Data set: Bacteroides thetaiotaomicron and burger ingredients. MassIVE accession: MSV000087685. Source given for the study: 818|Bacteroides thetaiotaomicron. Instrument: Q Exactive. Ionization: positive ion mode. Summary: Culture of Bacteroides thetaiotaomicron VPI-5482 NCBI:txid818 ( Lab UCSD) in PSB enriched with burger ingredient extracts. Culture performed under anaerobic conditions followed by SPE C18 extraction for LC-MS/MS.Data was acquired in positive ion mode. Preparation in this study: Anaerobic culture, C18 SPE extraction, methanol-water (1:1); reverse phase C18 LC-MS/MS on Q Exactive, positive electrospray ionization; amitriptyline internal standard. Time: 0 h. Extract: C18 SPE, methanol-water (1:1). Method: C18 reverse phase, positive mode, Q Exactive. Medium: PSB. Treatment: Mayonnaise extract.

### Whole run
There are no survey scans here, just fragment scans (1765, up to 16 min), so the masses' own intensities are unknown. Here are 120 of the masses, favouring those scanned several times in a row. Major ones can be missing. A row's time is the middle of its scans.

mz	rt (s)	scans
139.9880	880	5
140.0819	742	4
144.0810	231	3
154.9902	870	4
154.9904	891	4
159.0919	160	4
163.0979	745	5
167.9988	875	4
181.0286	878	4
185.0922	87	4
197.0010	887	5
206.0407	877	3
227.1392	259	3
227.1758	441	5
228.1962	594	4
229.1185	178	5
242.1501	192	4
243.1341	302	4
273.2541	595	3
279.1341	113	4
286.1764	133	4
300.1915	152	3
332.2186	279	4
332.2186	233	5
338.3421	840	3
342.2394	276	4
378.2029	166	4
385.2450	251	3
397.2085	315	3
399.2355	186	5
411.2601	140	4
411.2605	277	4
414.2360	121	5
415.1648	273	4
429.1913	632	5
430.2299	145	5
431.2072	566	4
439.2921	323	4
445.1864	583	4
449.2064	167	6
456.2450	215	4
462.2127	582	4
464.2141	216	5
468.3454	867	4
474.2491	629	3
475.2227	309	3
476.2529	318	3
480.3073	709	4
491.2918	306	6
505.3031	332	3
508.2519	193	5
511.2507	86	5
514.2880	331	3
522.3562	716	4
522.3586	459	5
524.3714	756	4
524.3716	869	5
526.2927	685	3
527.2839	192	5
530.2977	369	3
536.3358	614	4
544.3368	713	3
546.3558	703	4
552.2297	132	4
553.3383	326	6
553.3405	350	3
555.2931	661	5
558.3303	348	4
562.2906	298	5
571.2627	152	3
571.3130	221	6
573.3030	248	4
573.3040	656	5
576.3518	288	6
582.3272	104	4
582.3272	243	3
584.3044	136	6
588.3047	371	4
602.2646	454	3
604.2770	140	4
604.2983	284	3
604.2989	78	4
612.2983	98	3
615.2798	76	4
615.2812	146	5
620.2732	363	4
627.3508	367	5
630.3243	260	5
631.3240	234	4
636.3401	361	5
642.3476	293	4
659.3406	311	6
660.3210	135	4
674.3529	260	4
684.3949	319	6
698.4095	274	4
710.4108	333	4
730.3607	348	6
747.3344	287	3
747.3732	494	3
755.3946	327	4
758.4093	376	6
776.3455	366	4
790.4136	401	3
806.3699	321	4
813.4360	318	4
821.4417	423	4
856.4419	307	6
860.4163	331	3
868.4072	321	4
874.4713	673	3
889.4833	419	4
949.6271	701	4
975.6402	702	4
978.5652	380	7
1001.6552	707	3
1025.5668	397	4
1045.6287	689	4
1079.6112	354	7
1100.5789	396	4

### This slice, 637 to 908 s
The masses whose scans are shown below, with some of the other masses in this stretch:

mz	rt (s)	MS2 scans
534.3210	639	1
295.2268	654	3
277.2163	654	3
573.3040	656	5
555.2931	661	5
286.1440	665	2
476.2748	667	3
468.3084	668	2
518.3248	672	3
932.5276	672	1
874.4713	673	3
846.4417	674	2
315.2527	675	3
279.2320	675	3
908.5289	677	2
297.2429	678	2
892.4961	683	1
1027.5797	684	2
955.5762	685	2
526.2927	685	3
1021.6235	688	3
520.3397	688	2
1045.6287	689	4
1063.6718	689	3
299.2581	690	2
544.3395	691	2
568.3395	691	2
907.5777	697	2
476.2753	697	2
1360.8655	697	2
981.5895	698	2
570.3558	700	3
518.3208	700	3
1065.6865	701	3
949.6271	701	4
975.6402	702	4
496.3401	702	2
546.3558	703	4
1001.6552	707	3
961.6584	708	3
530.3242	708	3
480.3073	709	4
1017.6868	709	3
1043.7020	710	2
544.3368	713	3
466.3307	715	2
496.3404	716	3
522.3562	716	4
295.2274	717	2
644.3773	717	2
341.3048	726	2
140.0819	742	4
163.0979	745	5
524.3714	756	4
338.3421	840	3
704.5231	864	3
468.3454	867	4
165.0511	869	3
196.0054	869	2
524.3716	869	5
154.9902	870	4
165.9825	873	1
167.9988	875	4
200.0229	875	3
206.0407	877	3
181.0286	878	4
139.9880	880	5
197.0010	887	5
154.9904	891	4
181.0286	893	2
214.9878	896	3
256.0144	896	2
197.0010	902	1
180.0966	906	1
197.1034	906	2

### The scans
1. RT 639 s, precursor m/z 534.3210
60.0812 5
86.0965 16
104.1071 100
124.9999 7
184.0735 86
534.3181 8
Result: Probably PC 18:2, C26H48NO8P, as [M+H]+.
Annotated peaks: 60.0812: C3H10N+ | 86.0965: C5H12N+ | 104.1071: C5H14NO+ | 124.9999: C2H6O4P+ | 184.0735: C5H15NO4P+ | 534.3181: C26H49NO8P+ precursor

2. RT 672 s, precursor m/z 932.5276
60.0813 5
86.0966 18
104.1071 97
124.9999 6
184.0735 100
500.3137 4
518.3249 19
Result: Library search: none. Formula: undetermined. By mass alone: 104.1071 C5H14NO+, 86.0966 C5H12N+, 60.0813 C3H10N+. Often a marker: 104.1071 (choline); isomers are possible.

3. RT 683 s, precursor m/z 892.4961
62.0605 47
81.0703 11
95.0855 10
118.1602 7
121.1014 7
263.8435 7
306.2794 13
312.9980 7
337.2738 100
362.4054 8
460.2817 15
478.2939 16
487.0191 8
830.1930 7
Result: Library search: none. Formula: undetermined. By mass alone: 121.1014 C9H13+, 95.0855 C7H11+, 81.0703 C6H9+, 62.0605 C2H8NO+.

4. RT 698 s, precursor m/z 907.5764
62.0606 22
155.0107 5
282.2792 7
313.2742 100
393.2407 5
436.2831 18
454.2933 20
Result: Ion formula C42H89N2O14P2+; adduct and structure open. Likely class: Glycerophospholipids.
Annotated peaks: 62.0606: C2H8NO+ | 155.0107: C3H8O5P+ | 282.2792: C18H36NO+ | 313.2742: C19H37O3+ | 393.2407: C19H38O6P+ | 436.2831: C21H43NO6P+ | 454.2933: C21H45NO7P+

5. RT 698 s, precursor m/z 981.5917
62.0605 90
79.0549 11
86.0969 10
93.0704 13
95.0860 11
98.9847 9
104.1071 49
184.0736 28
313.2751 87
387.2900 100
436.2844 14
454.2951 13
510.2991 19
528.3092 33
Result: Lipid LPE 18:1 (C23H46NO7P, [2M+Na]+); chains and positions are not fixed. Another ion of the same compound would help confirm this.
Annotated peaks: 62.0605: C2H8NO+ | 79.0549: C6H7+ | 86.0969: C5H12N+ | 93.0704: C7H9+ | 95.0860: C7H11+ | 104.1071: C5H14NO+

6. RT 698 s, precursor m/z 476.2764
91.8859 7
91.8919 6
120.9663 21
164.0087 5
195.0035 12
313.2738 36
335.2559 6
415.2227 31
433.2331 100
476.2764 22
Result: [M+Na]+ of LPE 16:0, C21H44NO7P; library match, given at the level the spectrum supports. Compound class: lysophosphatidylethanolamine.
Annotated peaks: 164.0087: C2H8NNaO4P+ | 195.0035: C3H9NaO6P+ | 313.2738: C19H37O3+ | 335.2559: C19H36NaO3+ | 415.2227: C19H37NaO6P+ (loss of C2H7NO) | 433.2331: C19H39NaO7P+ (loss of C2H5N) | 476.2764: C21H44NNaO7P+ precursor

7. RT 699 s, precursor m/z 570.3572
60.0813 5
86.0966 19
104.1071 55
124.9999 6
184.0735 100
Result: Lipid: LPC 22:5 (C30H52NO7P, [M+H]+).
Annotated peaks: 60.0813: C3H10N+ | 86.0966: C5H12N+ | 104.1071: C5H14NO+ | 124.9999: C2H6O4P+ | 184.0735: C5H15NO4P+

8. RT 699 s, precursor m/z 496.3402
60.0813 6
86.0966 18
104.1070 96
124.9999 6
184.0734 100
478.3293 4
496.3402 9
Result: Level 3: LPC 16:0 | C24H50NO7P | [M+H]+.
Annotated peaks: 60.0813: C3H10N+ | 86.0966: C5H12N+ | 104.1070: C5H14NO+ | 124.9999: C2H6O4P+ | 184.0734: C5H15NO4P+ | 478.3293: C24H49NO6P+ (loss of H2O) | 496.3402: C24H51NO7P+ precursor

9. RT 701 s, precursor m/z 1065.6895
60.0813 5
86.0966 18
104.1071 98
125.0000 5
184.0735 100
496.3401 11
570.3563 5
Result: Lipid LPC 18:1 (C26H52NO7P, [2M+Na]+); chains and positions are not fixed. Another ion of the same compound would help confirm this.
Annotated peaks: 60.0813: C3H10N+ | 86.0966: C5H12N+ | 104.1071: C5H14NO+

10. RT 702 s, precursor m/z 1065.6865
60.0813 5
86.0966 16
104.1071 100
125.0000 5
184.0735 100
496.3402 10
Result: Lipid LPC 18:1 (C26H52NO7P, [2M+Na]+); chains and positions are not fixed. Another ion of the same compound would help confirm this.
Annotated peaks: 60.0813: C3H10N+ | 86.0966: C5H12N+ | 104.1071: C5H14NO+

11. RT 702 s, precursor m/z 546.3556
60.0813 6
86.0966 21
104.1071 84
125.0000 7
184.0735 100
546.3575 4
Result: Fragments are those of a lysophosphatidylcholine. Mass fits LPC 20:3, C28H52NO7P, as [M+H]+.
Annotated peaks: 60.0813: C3H10N+ | 86.0966: C5H12N+ | 104.1071: C5H14NO+ | 125.0000: C2H6O4P+ | 184.0735: C5H15NO4P+ | 546.3575: C28H53NO7P+ precursor

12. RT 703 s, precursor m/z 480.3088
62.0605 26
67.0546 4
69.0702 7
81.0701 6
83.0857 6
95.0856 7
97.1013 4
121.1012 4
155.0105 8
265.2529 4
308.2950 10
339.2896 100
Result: LPE 18:1, C23H46NO7P, [M+H]+; lysophosphatidylethanolamine by its class-specific fragments.
Annotated peaks: 62.0605: C2H8NO+ | 67.0546: C5H7+ | 69.0702: C5H9+ | 81.0701: C6H9+ | 83.0857: C6H11+ | 95.0856: C7H11+ | 97.1013: C7H13+ | 121.1012: C9H13+ | 155.0105: C3H8O5P+ | 265.2529: C18H33O+ | 308.2950: C20H38NO+ | 339.2896: C21H39O3+

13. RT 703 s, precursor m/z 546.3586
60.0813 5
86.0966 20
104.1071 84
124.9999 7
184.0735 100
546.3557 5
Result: LPC 20:3, C28H52NO7P, [M+H]+; lysophosphatidylcholine by its class-specific fragments.
Annotated peaks: 60.0813: C3H10N+ | 86.0966: C5H12N+ | 104.1071: C5H14NO+ | 124.9999: C2H6O4P+ | 184.0735: C5H15NO4P+ | 546.3557: C28H53NO7P+ precursor

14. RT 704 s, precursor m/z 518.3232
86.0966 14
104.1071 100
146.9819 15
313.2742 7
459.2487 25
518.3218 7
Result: [M+Na]+ of LPC 16:0, C24H50NO7P; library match, given at the level the spectrum supports. Branching and the place of the chain on the backbone are not determined. Class: lysophosphatidylcholine.
Annotated peaks: 86.0966: C5H12N+ | 104.1071: C5H14NO+ | 146.9819: C2H5NaO4P+ | 313.2742: C19H37O3+ | 459.2487: C21H41NaO7P+ (loss of C3H9N) | 518.3218: C24H50NNaO7P+ precursor

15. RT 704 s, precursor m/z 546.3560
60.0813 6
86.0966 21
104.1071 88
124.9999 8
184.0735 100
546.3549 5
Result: Level 3: LPC 20:3 | C28H52NO7P | [M+H]+. The chain is known only by its carbons and double bonds.
Annotated peaks: 60.0813: C3H10N+ | 86.0966: C5H12N+ | 104.1071: C5H14NO+ | 124.9999: C2H6O4P+ | 184.0735: C5H15NO4P+ | 546.3549: C28H53NO7P+ precursor

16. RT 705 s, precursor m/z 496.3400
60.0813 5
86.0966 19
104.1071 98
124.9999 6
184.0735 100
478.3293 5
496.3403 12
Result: [M+H]+ of LPC 16:0, C24H50NO7P (rule-based lipid annotation).
Annotated peaks: 60.0813: C3H10N+ | 86.0966: C5H12N+ | 104.1071: C5H14NO+ | 124.9999: C2H6O4P+ | 184.0735: C5H15NO4P+ | 478.3293: C24H49NO6P+ (loss of H2O) | 496.3403: C24H51NO7P+ precursor

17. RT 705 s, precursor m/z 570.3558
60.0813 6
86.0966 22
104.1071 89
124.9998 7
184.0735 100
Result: LPC 22:5, C30H52NO7P, [M+H]+; lysophosphatidylcholine by its class-specific fragments.
Annotated peaks: 60.0813: C3H10N+ | 86.0966: C5H12N+ | 104.1071: C5H14NO+ | 124.9998: C2H6O4P+ | 184.0735: C5H15NO4P+

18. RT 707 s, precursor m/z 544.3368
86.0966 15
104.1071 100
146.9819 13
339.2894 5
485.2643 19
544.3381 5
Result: LPC 18:1, C26H52NO7P, [M+Na]+ (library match). (lysophosphatidylcholine).
Annotated peaks: 86.0966: C5H12N+ | 104.1071: C5H14NO+ | 146.9819: C2H5NaO4P+ | 339.2894: C21H39O3+ | 485.2643: C23H43NaO7P+ (loss of C3H9N) | 544.3381: C26H52NNaO7P+ precursor

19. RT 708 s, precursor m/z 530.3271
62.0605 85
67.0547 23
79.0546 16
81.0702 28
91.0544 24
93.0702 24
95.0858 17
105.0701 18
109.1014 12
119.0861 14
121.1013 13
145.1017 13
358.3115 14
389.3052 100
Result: lysophosphatidylethanolamine; LPE 22:4; C27H48NO7P; [M+H]+.
Annotated peaks: 62.0605: C2H8NO+ | 67.0547: C5H7+ | 79.0546: C6H7+ | 81.0702: C6H9+ | 91.0544: C7H7+ | 93.0702: C7H9+ | 95.0858: C7H11+ | 105.0701: C8H9+ | 109.1014: C8H13+ | 119.0861: C9H11+ | 121.1013: C9H13+ | 145.1017: C11H13+ | 358.3115: C24H40NO+ | 389.3052: C25H41O3+

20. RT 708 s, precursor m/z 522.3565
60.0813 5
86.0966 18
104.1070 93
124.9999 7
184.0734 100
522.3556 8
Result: Comes out with scan 18, and the two masses fit one molecule, C26H52NO7P, as [M+Na]+ there and [M+H]+ here. Fragments are those of a lysophosphatidylcholine. Mass fits LPC 18:1, C26H52NO7P, as [M+H]+.
Annotated peaks: 60.0813: C3H10N+ | 86.0966: C5H12N+ | 104.1070: C5H14NO+ | 124.9999: C2H6O4P+ | 184.0734: C5H15NO4P+ | 522.3556: C26H53NO7P+ precursor

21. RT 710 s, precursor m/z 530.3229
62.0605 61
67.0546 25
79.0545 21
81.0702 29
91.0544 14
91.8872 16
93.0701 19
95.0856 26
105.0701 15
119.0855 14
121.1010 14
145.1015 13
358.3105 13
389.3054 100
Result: Lipid: LPE 22:4 (C27H48NO7P, [M+H]+).
Annotated peaks: 62.0605: C2H8NO+ | 67.0546: C5H7+ | 79.0545: C6H7+ | 81.0702: C6H9+ | 91.0544: C7H7+ | 93.0701: C7H9+ | 95.0856: C7H11+ | 105.0701: C8H9+ | 119.0855: C9H11+ | 121.1010: C9H13+ | 145.1015: C11H13+ | 358.3105: C24H40NO+ | 389.3054: C25H41O3+

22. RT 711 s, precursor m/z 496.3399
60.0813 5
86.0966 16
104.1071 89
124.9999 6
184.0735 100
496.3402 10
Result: Lipid: LPC 16:0 (C24H50NO7P, [M+H]+).
Annotated peaks: 60.0813: C3H10N+ | 86.0966: C5H12N+ | 104.1071: C5H14NO+ | 124.9999: C2H6O4P+ | 184.0735: C5H15NO4P+ | 496.3402: C24H51NO7P+ precursor

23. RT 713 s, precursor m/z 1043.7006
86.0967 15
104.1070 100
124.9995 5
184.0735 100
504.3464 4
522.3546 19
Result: Appears at about the same time as scan 18, and the two masses fit one molecule, C26H52NO7P, as [M+Na]+ there and [2M+H]+ here. That would make the ion C52H105N2O14P2+.
Annotated peaks: 86.0967: C5H12N+ | 104.1070: C5H14NO+ | 124.9995: C2H6O4P+ | 184.0735: C5H15NO4P+

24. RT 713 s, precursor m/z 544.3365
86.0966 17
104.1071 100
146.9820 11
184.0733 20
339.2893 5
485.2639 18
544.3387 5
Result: [M+Na]+ of LPC 18:1, C26H52NO7P; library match, given at the level the spectrum supports. Double-bond position and branching are not determined. Compound class: lysophosphatidylcholine.
Annotated peaks: 86.0966: C5H12N+ | 104.1071: C5H14NO+ | 146.9820: C2H5NaO4P+ | 339.2893: C21H39O3+ | 485.2639: C23H43NaO7P+ (loss of C3H9N) | 544.3387: C26H52NNaO7P+ precursor

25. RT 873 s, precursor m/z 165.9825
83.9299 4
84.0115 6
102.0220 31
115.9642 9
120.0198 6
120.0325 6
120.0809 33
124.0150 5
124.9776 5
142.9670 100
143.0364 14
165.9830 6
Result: Reads as iron adduct ion (FeC5H6N2O+).

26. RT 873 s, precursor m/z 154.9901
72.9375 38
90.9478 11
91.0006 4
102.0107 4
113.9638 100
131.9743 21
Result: Likely inorganic or metal-containing ion.

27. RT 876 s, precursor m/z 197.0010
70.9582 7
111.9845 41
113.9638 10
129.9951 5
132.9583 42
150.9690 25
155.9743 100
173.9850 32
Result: Likely inorganic or metal-containing ion.

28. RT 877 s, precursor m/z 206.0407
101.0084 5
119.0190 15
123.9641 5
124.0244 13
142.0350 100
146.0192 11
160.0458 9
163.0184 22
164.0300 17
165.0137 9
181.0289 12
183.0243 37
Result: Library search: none. Formula: undetermined. Neutral losses: C2H2O to 164.0300, C2H4O2 to 146.0192.

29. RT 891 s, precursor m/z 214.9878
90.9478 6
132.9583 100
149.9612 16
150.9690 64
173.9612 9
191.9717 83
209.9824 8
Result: Likely inorganic or metal-containing ion.

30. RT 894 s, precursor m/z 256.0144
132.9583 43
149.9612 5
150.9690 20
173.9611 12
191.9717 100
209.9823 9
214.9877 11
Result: Likely inorganic or metal-containing ion.

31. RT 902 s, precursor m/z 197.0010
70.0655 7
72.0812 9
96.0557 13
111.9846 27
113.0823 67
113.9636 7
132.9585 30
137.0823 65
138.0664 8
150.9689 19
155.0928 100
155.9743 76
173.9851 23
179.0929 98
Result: Likely inorganic or metal-containing ion. This scan alone may not settle the call.

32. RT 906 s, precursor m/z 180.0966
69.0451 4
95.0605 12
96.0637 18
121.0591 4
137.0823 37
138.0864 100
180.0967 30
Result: Ion formula C8H11N4O+; adduct and structure open. What was isolated is the M+1 isotope of that ion.

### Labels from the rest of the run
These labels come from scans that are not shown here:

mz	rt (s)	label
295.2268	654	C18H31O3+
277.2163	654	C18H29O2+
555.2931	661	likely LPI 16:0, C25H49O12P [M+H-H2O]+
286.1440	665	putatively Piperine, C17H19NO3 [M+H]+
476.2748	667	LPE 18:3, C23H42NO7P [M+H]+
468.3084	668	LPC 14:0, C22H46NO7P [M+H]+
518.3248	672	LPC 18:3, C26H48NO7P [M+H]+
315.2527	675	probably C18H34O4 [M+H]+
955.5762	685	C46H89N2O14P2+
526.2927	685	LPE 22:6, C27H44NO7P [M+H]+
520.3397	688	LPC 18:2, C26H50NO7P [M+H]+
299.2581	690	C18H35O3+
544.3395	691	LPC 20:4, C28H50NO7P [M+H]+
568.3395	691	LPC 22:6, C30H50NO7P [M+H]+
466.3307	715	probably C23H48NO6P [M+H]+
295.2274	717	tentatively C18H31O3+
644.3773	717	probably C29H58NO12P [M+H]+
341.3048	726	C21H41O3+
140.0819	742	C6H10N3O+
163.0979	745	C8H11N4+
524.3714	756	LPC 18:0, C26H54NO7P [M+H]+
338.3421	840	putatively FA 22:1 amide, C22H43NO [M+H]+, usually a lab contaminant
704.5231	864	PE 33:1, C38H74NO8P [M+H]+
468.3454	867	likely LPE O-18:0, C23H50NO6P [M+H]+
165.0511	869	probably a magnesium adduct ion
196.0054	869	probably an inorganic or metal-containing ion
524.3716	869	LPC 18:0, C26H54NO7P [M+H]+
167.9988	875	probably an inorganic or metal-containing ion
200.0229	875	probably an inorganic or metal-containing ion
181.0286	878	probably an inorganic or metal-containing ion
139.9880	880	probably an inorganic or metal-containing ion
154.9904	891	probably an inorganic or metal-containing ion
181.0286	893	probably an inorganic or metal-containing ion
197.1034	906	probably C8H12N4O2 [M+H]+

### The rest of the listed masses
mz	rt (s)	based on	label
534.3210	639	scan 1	likely PC 18:2, C26H48NO8P [M+H]+
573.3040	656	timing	probably [M+H]+ of the molecule that gives 555.2931 (likely LPI 16:0)
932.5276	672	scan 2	not assigned
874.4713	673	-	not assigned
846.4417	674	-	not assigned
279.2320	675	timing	probably [M+H-2H2O]+ of the molecule that gives 315.2527 (C18H34O4)
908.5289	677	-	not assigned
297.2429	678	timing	probably [M+H-H2O]+ of the molecule that gives 315.2527 (C18H34O4)
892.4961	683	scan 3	not assigned
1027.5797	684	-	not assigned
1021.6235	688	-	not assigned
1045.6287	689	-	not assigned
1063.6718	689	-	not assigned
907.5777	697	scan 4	C42H89N2O14P2+
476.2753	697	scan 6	putatively LPE 16:0, C21H44NO7P [M+Na]+
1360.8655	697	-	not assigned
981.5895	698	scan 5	likely LPE 18:1, C23H46NO7P [2M+Na]+
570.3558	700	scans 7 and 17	LPC 22:5, C30H52NO7P [M+H]+
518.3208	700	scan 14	putatively LPC 16:0, C24H50NO7P [M+Na]+
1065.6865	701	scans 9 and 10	likely LPC 18:1, C26H52NO7P [2M+Na]+
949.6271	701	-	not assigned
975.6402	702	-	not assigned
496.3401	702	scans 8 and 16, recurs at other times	LPC 16:0, C24H50NO7P [M+H]+ (perhaps background, or a peak's tail)
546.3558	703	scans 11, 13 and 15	LPC 20:3, C28H52NO7P [M+H]+
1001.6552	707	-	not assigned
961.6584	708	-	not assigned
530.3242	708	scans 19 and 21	LPE 22:4, C27H48NO7P [M+H]+
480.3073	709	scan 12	LPE 18:1, C23H46NO7P [M+H]+
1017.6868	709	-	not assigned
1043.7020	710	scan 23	C52H105N2O14P2+
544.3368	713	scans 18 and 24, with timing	probably [M+Na]+ of the molecule that gives 522.3562 (LPC 18:1)
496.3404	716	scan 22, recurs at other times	LPC 16:0, C24H50NO7P [M+H]+ (perhaps background, or a peak's tail)
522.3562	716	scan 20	LPC 18:1, C26H52NO7P [M+H]+
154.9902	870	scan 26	probably an inorganic or metal-containing ion
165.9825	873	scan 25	probably an iron adduct ion
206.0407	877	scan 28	not assigned
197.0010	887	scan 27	probably an inorganic or metal-containing ion
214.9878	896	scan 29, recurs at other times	probably an inorganic or metal-containing ion (perhaps background, or a peak's tail)
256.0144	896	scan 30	probably an inorganic or metal-containing ion
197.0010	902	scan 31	probably an inorganic or metal-containing ion
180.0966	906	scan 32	perhaps an isotope peak of C8H11N4O+

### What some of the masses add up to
- At 661 s, 2 masses probably come from one molecule, likely LPI 16:0 (C25H49O12P): 555.2931 [M+H-H2O]+ and 573.3040 [M+H]+.
- At 675 s, 3 masses probably come from one molecule, C18H34O4: 315.2527 [M+H]+, 297.2429 [M+H-H2O]+ and 279.2320 [M+H-2H2O]+.
- At 716 s, 2 masses probably come from one molecule, LPC 18:1 (C26H52NO7P): 522.3562 [M+H]+ and 544.3368 [M+Na]+.